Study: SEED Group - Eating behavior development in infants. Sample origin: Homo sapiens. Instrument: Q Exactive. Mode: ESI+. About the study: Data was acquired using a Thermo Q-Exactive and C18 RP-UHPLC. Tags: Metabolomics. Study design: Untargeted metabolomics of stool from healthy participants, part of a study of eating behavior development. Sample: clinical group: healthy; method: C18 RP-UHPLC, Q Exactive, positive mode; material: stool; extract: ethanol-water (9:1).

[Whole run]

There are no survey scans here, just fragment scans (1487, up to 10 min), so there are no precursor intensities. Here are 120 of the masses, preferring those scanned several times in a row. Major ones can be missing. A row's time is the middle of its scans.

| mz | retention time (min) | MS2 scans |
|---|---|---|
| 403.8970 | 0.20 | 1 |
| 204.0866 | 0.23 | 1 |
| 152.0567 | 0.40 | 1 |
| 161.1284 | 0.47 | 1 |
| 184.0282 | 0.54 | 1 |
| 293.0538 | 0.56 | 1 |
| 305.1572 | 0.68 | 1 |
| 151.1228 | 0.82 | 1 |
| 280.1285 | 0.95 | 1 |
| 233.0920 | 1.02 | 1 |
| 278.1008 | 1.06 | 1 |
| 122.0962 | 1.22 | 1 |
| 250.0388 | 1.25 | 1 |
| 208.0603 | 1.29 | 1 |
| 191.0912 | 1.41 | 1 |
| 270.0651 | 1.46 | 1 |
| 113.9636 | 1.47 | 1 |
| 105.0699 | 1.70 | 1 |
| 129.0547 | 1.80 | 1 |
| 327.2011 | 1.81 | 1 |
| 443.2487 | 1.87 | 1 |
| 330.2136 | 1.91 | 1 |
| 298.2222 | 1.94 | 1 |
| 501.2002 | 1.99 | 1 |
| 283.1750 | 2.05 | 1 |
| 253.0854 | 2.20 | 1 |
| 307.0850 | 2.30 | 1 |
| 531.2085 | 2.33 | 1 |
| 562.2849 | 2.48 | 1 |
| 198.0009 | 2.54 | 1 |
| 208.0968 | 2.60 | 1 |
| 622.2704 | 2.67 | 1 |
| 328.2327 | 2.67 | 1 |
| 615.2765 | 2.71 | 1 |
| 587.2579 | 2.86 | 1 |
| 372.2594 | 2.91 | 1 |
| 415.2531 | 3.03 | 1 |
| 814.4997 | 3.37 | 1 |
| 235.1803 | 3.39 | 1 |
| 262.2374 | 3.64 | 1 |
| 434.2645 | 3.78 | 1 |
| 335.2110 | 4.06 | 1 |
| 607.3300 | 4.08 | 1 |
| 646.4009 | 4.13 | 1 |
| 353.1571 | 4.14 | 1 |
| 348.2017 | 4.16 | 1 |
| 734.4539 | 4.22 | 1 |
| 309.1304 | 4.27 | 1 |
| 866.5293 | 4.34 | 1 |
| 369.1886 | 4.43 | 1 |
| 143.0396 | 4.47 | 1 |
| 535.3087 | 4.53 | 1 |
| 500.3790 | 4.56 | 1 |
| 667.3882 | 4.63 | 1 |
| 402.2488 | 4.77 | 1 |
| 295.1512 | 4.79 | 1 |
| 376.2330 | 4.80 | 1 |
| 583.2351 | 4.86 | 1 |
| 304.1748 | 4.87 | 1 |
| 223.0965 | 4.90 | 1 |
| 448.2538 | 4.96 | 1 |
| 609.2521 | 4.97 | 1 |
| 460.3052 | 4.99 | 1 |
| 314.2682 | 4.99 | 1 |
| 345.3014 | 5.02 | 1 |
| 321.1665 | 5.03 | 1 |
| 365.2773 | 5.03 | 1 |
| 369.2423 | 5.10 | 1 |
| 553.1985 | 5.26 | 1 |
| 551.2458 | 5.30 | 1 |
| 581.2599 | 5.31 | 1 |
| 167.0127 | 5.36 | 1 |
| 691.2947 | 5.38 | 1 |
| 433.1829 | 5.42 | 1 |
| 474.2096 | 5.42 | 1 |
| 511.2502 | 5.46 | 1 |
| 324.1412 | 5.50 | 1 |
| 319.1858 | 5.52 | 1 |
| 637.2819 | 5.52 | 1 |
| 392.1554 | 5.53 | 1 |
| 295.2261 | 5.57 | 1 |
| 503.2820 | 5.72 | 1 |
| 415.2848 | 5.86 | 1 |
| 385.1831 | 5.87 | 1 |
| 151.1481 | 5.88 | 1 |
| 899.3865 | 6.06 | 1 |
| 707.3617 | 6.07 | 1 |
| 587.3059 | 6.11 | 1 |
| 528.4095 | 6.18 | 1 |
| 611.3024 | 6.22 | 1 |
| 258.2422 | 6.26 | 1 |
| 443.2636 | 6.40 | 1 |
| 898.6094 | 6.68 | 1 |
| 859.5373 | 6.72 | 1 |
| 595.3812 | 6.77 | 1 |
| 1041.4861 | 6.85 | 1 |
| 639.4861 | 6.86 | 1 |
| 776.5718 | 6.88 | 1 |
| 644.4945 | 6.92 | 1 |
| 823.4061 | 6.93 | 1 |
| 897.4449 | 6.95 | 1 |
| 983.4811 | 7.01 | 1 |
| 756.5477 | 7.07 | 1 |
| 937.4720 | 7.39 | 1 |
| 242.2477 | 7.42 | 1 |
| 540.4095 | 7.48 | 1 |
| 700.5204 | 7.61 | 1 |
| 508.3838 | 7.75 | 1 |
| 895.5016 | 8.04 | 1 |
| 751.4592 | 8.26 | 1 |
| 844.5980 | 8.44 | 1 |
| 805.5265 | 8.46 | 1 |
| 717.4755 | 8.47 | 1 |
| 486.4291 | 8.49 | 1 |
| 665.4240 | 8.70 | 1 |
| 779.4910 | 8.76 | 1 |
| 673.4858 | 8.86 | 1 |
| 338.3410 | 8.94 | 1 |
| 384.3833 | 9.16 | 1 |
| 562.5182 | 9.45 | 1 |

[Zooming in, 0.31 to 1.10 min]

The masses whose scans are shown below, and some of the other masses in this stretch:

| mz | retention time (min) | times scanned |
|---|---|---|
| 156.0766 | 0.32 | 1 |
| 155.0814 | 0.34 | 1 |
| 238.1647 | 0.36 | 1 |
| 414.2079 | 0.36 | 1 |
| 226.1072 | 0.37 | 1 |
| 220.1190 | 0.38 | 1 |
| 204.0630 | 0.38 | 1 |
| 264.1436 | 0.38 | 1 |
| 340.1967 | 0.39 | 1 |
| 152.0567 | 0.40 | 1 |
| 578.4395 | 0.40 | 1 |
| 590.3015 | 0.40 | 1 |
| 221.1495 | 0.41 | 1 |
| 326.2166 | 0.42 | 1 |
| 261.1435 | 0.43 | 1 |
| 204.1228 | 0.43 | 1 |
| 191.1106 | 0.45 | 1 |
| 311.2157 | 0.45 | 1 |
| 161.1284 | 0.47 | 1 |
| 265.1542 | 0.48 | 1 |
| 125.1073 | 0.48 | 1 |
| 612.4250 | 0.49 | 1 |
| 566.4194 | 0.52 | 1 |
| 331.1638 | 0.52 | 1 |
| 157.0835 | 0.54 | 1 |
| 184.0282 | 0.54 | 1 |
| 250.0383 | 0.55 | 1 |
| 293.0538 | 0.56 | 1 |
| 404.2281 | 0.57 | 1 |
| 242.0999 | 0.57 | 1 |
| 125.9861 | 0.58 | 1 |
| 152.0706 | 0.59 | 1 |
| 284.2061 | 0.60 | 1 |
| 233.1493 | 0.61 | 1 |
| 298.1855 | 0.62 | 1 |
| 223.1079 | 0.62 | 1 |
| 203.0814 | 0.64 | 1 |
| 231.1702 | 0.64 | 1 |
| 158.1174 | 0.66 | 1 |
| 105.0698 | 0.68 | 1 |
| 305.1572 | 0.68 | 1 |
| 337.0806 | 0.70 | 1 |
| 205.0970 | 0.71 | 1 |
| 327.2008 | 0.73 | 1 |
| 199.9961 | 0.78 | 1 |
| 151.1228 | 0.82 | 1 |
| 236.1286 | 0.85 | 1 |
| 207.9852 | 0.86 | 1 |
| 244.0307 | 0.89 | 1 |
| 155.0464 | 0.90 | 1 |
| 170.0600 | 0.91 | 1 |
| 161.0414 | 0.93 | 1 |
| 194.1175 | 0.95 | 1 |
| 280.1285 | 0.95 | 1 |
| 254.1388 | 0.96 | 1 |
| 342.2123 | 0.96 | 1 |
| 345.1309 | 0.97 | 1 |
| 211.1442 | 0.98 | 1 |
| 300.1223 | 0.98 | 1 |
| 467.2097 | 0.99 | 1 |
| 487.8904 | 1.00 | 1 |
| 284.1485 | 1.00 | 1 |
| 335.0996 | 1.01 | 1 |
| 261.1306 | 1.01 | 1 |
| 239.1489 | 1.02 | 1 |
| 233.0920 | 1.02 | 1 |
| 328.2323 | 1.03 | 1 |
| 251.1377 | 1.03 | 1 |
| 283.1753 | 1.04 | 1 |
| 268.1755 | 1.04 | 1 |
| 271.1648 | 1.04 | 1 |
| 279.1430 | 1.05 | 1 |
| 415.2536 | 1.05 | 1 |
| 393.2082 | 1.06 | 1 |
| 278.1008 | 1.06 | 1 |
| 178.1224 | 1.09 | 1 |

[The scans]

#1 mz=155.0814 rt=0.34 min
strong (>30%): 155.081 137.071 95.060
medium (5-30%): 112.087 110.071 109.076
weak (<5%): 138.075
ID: Composition C7H11N2O2+; not identified further.
Peak formulas, by exact mass:
- 95.060 = C5H7N2+ loss of C2H4O2
- 109.076 = C6H9N2+ loss of CH2O2
- 137.071 = C7H9N2O+ loss of H2O
- 155.081 = C7H11N2O2+ (precursor)

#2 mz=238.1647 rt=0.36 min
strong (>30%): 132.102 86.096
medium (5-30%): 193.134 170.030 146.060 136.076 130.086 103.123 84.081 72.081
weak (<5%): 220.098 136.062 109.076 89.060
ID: Ion formula probably C10H24NO5+. Another ion of the same compound would help confirm this.
Peak formulas, by exact mass:
- 72.081 = C4H10N+
- 84.081 = C5H10N+
- 86.096 = C5H12N+
- 89.060 = C4H9O2+
- 130.086 = C6H12NO2+
- 132.102 = C6H14NO2+
- 136.076 = C8H10NO+

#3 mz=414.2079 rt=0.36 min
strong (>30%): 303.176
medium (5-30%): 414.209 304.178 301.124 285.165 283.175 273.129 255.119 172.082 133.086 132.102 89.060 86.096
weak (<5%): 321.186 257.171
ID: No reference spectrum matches. No confident formula. Losses from the precursor: C5H7NO3 to 285.165. Small ions: 89.060 C4H9O2+, 86.096 C5H12N+. Commonly read as 89.060 (polyethylene glycol unit), 86.096 (leucine or isoleucine immonium), though other structures fit.

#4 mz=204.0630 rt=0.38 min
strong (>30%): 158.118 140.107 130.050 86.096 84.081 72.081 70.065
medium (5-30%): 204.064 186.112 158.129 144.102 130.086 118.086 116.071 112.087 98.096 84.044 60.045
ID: Ion formula probably C9H11NNaO3+. Another ion of the same compound would help confirm this.

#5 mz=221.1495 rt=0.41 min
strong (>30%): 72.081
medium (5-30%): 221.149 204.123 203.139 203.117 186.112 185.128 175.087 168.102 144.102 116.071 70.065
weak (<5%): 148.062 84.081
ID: C9H21N2O4+; most likely C9H20N2O4 as [M+H]+. No structure assigned. Likely class: Organooxygen compounds.
Structure candidates for C9H20N2O4 [M+H]+, most likely first:
- NCCCCNCC(=O)C(O)C(O)CO (in silico) 0.18
- 2-(4-aminobutylamino)oxane-3,4,5-triol, NCCCCNC1OCC(O)C(O)C1O 0.07
- other 0.75
Peak formulas, by exact mass:
- 70.065 = C4H8N+
- 72.081 = C4H10N+
- 84.081 = C5H10N+
- 116.071 = C5H10NO2+
- 144.102 = C7H14NO2+ loss of C2H7NO2
- 168.102 = C9H14NO2+ loss of 2 H2O + NH3
- 185.128 = C9H17N2O2+ loss of 2 H2O
- 186.112 = C9H16NO3+ loss of H2O + NH3
- 203.139 = C9H19N2O3+ loss of H2O
- 204.123 = C9H18NO4+ loss of NH3
- 221.149 = C9H21N2O4+ (precursor)

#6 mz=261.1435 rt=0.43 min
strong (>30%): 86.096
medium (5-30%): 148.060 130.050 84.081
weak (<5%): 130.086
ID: Neutral formula C11H20N2O5 ([M+H]+); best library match Leu-Glu, SMILES CC(C)CC(N)C(=O)NC(CCC(=O)O)C(=O)O. A positional isomer or stereoisomer could give the same spectrum. Belongs to Organic acids and derivatives > Carboxylic acids and derivatives.
Peak formulas, by exact mass:
- 84.081 = C5H10N+
- 86.096 = C5H12N+
- 130.050 = C5H8NO3+
- 130.086 = C6H12NO2+
- 148.060 = C5H10NO4+

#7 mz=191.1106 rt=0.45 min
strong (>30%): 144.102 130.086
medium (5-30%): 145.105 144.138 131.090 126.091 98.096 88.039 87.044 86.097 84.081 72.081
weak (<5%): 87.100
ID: Composition C8H16NO4+; not identified further. Likely class: Carboxylic acids and derivatives. The selected precursor is its M+1 isotope peak.

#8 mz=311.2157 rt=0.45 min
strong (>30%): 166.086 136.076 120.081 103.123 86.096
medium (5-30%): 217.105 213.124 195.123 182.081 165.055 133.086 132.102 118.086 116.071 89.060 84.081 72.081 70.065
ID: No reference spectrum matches. No confident formula. Small ions: 120.081 C8H10N+, 118.086 C5H12NO2+, 103.123 C5H15N2+, 89.060 C4H9O2+, 86.096 C5H12N+, 84.081 C5H10N+, 72.081 C4H10N+, 70.065 C4H8N+. Commonly read as 120.081 (phenylalanine immonium), 89.060 (polyethylene glycol unit), 86.096 (leucine or isoleucine immonium), though other structures fit.

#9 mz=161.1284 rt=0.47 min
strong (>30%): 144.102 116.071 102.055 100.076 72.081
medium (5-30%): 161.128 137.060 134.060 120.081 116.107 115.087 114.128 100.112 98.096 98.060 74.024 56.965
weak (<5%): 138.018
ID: Composition C7H17N2O2+; not identified further.
Peak formulas, by exact mass:
- 72.081 = C4H10N+ loss of C3H7NO2
- 74.024 = C2H4NO2+ loss of C5H13N
- 98.060 = C5H8NO+
- 98.096 = C6H12N+ loss of CH5NO2
- 100.076 = C5H10NO+ loss of C2H7NO
- 100.112 = C6H14N+ loss of CH3NO2
- 102.055 = C4H8NO2+ loss of C3H9N
- 115.087 = C5H11N2O+ loss of C2H6O
- 116.071 = C5H10NO2+ loss of C2H7N
- 116.107 = C6H14NO+ loss of CH3NO
- 144.102 = C7H14NO2+ loss of NH3
- 161.128 = C7H17N2O2+ (precursor)

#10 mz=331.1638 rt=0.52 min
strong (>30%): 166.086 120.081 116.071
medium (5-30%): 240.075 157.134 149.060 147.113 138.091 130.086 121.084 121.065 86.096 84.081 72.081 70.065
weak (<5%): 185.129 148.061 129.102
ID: Ion formula probably C18H23N2O4+. Likely class: Carboxylic acids and derivatives.
Peak formulas, by exact mass:
- 70.065 = C4H8N+
- 72.081 = C4H10N+
- 84.081 = C5H10N+
- 86.096 = C5H12N+
- 116.071 = C5H10NO2+
- 120.081 = C8H10N+
- 121.065 = C8H9O+
- 129.102 = C6H13N2O+
- 130.086 = C6H12NO2+
- 138.091 = C8H12NO+
- 147.113 = C6H15N2O2+
- 148.061 = C5H10NO4+
- 149.060 = C9H9O2+
- 157.134 = C8H17N2O+
- 166.086 = C9H12NO2+
- 185.129 = C9H17N2O2+

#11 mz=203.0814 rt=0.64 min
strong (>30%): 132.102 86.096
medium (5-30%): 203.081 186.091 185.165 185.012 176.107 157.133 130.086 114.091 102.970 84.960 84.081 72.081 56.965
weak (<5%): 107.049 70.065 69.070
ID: Ion formula probably C11H11N2O2+. Another ion of the same compound would help confirm this. Much of the strong signal is not assigned to this ion.

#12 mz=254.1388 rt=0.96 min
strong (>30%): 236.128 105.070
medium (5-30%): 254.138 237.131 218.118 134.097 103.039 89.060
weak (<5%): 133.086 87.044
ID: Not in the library, but it fragments like a known compound (OCC(O)C(O)C(O)CNCCc1ccccc1) offset by -2.0157 = -H2. So [M+H]+ of C13H19NO4. Suggests two fewer hydrogens (one more ring or double bond). The link is tentative.
Peak formulas, by exact mass:
- 105.070 = C8H9+
- 134.097 = C9H12N+
- 218.118 = C13H16NO2+ loss of 2 H2O
- 236.128 = C13H18NO3+ loss of H2O
- 254.138 = C13H20NO4+ (precursor)

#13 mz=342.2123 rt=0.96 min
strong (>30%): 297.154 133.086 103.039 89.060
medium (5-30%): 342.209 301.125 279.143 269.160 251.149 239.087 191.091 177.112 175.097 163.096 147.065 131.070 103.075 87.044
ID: Tentatively CCOC(=O)COCCOCCOCCOCCOCCO or a related isomer (C14H28O8, [M+NH4]+).
Structure candidates for C14H28O8 [M+NH4]+, most likely first:
- CCOC(=O)COCCOCCOCCOCCOCCO 0.42
- other 0.58
Peak formulas, by exact mass:
- 87.044 = C4H7O2+
- 89.060 = C4H9O2+
- 103.039 = C4H7O3+
- 103.075 = C5H11O2+
- 131.070 = C6H11O3+
- 147.065 = C6H11O4+
- 163.096 = C7H15O4+
- 175.097 = C8H15O4+
- 177.112 = C8H17O4+
- 251.149 = C11H23O6+ loss of C3H9NO2
- 269.160 = C11H25O7+ loss of C3H7NO
- 279.143 = C12H23O7+
- 297.154 = C12H25O8+ loss of C2H7N
- 342.209 = C14H32NO8+ (precursor)

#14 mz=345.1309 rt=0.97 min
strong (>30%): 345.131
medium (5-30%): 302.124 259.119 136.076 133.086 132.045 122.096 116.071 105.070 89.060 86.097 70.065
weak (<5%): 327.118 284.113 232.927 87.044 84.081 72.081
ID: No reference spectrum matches. Formula candidates: C14H21N2O8+, score 0.09. Losses from the precursor: HNCO to 302.124. Small ions: 136.076 C8H10NO+, 122.096 C8H12N+, 116.071 C5H10NO2+, 105.070 C8H9+, 89.060 C4H9O2+, 87.044 C4H7O2+, 86.097 C5H12N+, 84.081 C5H10N+, 72.081 C4H10N+, 70.065 C4H8N+. Commonly read as 136.076 (tyrosine immonium), 89.060 (polyethylene glycol unit), 86.097 (leucine or isoleucine immonium), though other structures fit.

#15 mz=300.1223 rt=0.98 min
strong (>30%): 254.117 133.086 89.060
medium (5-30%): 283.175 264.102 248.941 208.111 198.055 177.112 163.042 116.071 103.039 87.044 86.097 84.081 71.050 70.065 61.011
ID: Ion formula probably C17H18NO4+.
Peak formulas, by exact mass:
- 70.065 = C4H8N+
- 71.050 = C4H7O+
- 84.081 = C5H10N+
- 86.097 = C5H12N+
- 87.044 = C4H7O2+
- 103.039 = C4H7O3+
- 116.071 = C5H10NO2+
- 198.055 = C12H8NO2+
- 208.111 = C15H14N+ loss of C2H4O4
- 254.117 = C16H16NO2+ loss of CH2O2
- 264.102 = C17H14NO2+ loss of 2 H2O

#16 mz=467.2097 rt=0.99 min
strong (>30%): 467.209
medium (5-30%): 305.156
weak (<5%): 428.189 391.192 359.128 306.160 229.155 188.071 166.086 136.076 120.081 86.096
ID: C18H36NaO12+; most likely C18H36O12 as [M+Na]+. No structure assigned. This scan alone may not settle the call.
Structure candidates for C18H36O12 [M+Na]+, most likely first:
- OCCOCCOCCOCCOCCOCCOC1OC(CO)C(O)C(O)C1O (in silico) 0.10
- other 0.90
Peak formulas, by exact mass:
- 305.156 = C12H26NaO7+
- 391.192 = C16H32NaO9+ loss of C2H4O3
- 467.209 = C18H36NaO12+ (precursor)

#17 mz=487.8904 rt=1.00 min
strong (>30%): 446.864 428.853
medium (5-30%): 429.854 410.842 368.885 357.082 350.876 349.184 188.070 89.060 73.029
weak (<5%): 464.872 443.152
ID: Reads as inorganic or metal-containing ion.

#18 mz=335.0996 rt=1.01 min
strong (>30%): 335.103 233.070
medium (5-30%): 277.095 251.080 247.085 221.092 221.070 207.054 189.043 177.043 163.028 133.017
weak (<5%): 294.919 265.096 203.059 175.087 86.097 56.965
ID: Reads as metal adduct ion.

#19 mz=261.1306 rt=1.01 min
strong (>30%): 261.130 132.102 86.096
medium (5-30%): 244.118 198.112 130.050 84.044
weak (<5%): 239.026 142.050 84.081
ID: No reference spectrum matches. No confident formula. Small ions: 86.096 C5H12N+, 84.044 C4H6NO+. Commonly read as 86.096 (leucine or isoleucine immonium), 84.044 (glutamate or glutamine fragment), though other structures fit.

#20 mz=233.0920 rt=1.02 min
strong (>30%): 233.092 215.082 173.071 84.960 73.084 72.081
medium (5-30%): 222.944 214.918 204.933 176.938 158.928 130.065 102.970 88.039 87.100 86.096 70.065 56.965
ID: C12H13N2O3+; most likely C12H12N2O3 as [M+H]+. No structure assigned.

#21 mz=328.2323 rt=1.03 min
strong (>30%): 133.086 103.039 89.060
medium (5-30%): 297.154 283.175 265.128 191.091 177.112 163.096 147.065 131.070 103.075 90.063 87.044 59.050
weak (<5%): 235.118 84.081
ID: C14H34NO7+; most likely C14H30O7 as [M+NH4]+. No structure assigned. Likely class: Organooxygen compounds.
Structure candidates for C14H30O7 [M+NH4]+, most likely first:
- CCOCCOCCOCCOCCOCCOCCO 0.38
- CCC(O)COCCOCCOCCOCCOCCO 0.04
- other 0.58
Peak formulas, by exact mass:
- 59.050 = C3H7O+
- 87.044 = C4H7O2+
- 89.060 = C4H9O2+
- 103.039 = C4H7O3+
- 103.075 = C5H11O2+
- 131.070 = C6H11O3+
- 147.065 = C6H11O4+
- 163.096 = C7H15O4+
- 177.112 = C8H17O4+
- 283.175 = C12H27O7+ loss of C2H7N

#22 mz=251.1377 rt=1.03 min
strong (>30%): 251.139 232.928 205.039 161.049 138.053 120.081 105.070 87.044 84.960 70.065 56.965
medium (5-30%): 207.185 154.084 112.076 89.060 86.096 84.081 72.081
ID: Composition C13H19N2O3+; not identified further. Likely class: Carboxylic acids and derivatives. This scan alone may not settle the call.
Peak formulas, by exact mass:
- 70.065 = C4H8N+
- 72.081 = C4H10N+
- 84.081 = C5H10N+
- 86.096 = C5H12N+
- 87.044 = C4H7O2+
- 105.070 = C8H9+
- 112.076 = C6H10NO+
- 120.081 = C8H10N+
- 251.139 = C13H19N2O3+ (precursor)

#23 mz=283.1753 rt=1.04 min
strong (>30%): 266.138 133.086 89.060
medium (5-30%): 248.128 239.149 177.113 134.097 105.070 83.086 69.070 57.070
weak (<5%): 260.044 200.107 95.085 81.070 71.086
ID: [M+H]+ of C12H26O7, probably Hexaethylene glycol, OCCOCCOCCOCCOCCOCCO. Likely class: Organooxygen compounds.
Structure candidates for C12H26O7 [M+H]+, most likely first:
- Hexaethylene glycol, OCCOCCOCCOCCOCCOCCO 0.77
- other 0.23
Peak formulas, by exact mass:
- 57.070 = C4H9+
- 69.070 = C5H9+
- 71.086 = C5H11+
- 81.070 = C6H9+
- 83.086 = C6H11+
- 89.060 = C4H9O2+
- 95.085 = C7H11+
- 105.070 = C8H9+
- 177.113 = C8H17O4+
- 239.149 = C10H23O6+ loss of C2H4O

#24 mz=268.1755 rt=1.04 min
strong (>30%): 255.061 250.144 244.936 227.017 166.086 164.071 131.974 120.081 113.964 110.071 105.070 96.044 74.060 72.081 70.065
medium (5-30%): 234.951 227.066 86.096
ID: Ion formula probably C11H26NO6+. This spectrum alone may not be enough to confirm it.

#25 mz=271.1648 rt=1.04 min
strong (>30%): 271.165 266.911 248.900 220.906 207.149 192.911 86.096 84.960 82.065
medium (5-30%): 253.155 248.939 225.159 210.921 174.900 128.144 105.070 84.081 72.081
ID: Ion formula probably C13H23N2O4+.
Peak formulas, by exact mass:
- 72.081 = C4H10N+
- 82.065 = C5H8N+
- 84.081 = C5H10N+
- 86.096 = C5H12N+
- 105.070 = C8H9+
- 128.144 = C8H18N+
- 207.149 = C12H19N2O+ loss of CH2O2 + H2O
- 225.159 = C12H21N2O2+ loss of CH2O2
- 253.155 = C13H21N2O3+ loss of H2O
- 271.165 = C13H23N2O4+ (precursor)

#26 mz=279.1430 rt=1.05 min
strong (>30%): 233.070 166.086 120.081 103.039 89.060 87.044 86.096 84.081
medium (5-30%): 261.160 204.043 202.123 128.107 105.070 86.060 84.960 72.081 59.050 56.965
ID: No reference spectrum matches. No confident formula. Small ions: 120.081 C8H10N+, 105.070 C8H9+, 103.039 C4H7O3+, 89.060 C4H9O2+, 87.044 C4H7O2+, 86.096 C5H12N+, 86.060 C4H8NO+, 84.081 C5H10N+, 72.081 C4H10N+, 59.050 C3H7O+. Commonly read as 120.081 (phenylalanine immonium), 89.060 (polyethylene glycol unit), 86.096 (leucine or isoleucine immonium), though other structures fit.

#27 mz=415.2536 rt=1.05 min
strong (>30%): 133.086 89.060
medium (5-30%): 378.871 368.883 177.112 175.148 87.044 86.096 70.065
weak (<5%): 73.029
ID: [M+H]+ of C18H38O10; probably Nonaethylene glycol, OCCOCCOCCOCCOCCOCCOCCOCCOCCO or a near isomer. Likely class: Organooxygen compounds.
Structure candidates for C18H38O10 [M+H]+, most likely first:
- Nonaethylene glycol, OCCOCCOCCOCCOCCOCCOCCOCCOCCO 0.42
- other 0.58
Peak formulas, by exact mass:
- 73.029 = C3H5O2+
- 87.044 = C4H7O2+
- 89.060 = C4H9O2+
- 175.148 = C13H19+
- 177.112 = C8H17O4+

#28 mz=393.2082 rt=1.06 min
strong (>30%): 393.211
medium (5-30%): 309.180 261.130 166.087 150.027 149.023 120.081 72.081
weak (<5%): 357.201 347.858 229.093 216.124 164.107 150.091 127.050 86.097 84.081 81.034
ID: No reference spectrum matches. No confident formula. Small ions: 127.050 C5H7N2O2+, 120.081 C8H10N+, 86.097 C5H12N+, 84.081 C5H10N+, 81.034 C5H5O+, 72.081 C4H10N+. Commonly read as 120.081 (phenylalanine immonium), though other structures fit.

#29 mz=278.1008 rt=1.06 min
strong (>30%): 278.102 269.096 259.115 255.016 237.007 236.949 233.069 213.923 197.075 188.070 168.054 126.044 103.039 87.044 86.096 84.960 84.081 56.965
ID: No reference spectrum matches. No confident formula. Small ions: 103.039 C4H7O3+, 87.044 C4H7O2+, 86.096 C5H12N+, 84.081 C5H10N+. Commonly read as 86.096 (leucine or isoleucine immonium), 84.081 (lysine or pipecolate immonium), though other structures fit.

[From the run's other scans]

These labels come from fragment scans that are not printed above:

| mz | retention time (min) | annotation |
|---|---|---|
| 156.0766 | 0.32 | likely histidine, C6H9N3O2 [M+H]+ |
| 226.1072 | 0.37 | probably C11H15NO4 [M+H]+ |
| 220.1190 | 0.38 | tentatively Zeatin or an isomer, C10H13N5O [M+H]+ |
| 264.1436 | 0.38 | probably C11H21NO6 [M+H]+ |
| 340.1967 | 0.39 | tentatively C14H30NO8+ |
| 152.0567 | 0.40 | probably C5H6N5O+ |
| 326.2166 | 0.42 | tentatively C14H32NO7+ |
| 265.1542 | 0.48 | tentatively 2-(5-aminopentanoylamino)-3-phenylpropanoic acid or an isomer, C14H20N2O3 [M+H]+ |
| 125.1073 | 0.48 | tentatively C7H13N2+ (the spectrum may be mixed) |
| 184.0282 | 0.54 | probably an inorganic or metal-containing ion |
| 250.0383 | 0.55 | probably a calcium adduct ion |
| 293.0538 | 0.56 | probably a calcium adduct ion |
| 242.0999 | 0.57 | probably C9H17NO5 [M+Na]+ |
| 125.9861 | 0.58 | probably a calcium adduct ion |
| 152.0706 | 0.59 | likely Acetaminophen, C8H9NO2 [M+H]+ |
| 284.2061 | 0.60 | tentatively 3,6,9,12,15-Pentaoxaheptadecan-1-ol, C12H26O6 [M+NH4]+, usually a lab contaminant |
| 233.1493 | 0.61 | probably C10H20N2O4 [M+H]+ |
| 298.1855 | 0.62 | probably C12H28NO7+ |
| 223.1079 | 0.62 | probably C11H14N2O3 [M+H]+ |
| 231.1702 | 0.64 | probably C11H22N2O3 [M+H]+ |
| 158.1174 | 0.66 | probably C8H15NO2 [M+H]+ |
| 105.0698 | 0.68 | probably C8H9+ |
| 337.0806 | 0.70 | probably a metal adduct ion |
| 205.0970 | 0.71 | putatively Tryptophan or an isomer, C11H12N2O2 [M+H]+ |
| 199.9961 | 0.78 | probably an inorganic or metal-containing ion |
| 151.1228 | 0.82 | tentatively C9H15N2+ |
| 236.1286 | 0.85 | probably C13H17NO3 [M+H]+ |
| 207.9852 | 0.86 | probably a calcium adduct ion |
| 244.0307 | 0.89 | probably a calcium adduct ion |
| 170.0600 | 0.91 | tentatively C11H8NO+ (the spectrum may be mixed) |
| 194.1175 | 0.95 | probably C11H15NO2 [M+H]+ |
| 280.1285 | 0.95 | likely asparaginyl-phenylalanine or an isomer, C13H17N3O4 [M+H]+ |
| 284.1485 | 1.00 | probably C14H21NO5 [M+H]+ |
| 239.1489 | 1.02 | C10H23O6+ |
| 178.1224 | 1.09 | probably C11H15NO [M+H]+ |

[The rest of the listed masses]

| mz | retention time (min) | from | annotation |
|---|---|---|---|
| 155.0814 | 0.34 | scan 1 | C7H11N2O2+ |
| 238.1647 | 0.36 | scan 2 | tentatively C10H24NO5+ |
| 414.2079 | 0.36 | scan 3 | no label |
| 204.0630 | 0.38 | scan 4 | tentatively C9H11NNaO3+ |
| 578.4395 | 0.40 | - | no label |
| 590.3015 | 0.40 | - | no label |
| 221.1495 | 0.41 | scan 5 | probably C9H20N2O4 [M+H]+ |
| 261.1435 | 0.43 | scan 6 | putatively Leu-Glu or an isomer, C11H20N2O5 [M+H]+ |
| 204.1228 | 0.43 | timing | probably [M+H-NH3]+ of the molecule that gives 221.1495 (C9H20N2O4) |
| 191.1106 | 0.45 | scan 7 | perhaps an isotope peak of C8H16NO4+ |
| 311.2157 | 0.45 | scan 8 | no label |
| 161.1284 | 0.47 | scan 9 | C7H17N2O2+ |
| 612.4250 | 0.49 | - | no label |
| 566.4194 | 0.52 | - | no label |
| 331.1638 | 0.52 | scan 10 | tentatively C18H23N2O4+ |
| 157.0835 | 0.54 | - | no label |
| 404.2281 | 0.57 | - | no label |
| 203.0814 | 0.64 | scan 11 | tentatively C11H11N2O2+ (the spectrum may be mixed) |
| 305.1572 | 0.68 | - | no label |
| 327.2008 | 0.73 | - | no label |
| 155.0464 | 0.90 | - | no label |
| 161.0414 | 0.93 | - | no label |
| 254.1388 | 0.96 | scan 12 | probably C13H19NO4 [M+H]+ |
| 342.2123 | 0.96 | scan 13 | tentatively CCOC(=O)COCCOCCOCCOCCOCCO or an isomer, C14H28O8 [M+NH4]+, usually a lab contaminant |
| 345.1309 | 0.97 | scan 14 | no label |
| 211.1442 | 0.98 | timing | probably [M+NH4]+ of the molecule that gives 194.1175 (C11H15NO2) |
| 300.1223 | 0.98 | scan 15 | tentatively C17H18NO4+ |
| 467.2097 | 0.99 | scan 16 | probably C18H36O12 [M+Na]+ |
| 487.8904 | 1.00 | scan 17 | probably an inorganic or metal-containing ion |
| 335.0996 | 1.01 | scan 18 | probably a metal adduct ion |
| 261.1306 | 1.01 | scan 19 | no label |
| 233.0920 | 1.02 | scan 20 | probably C12H12N2O3 [M+H]+ |
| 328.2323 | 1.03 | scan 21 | probably C14H30O7 [M+NH4]+ |
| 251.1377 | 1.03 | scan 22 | probably C13H19N2O3+ |
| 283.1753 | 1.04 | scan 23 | likely Hexaethylene glycol, C12H26O7 [M+H]+, usually a lab contaminant |
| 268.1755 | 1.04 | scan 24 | tentatively C11H26NO6+ |
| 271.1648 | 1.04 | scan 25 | tentatively C13H23N2O4+ |
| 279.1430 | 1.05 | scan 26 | no label |
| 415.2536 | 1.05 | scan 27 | likely Nonaethylene glycol or an isomer, C18H38O10 [M+H]+, usually a lab contaminant |
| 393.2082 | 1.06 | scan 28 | no label |
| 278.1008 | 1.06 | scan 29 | no label |

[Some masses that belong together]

- At 0.41 min, 2 masses probably come from one molecule, C9H20N2O4: 221.1495 [M+H]+ and 204.1228 [M+H-NH3]+.
- At 0.95 min, 2 masses probably come from one molecule, C11H15NO2: 194.1175 [M+H]+ and 211.1442 [M+NH4]+.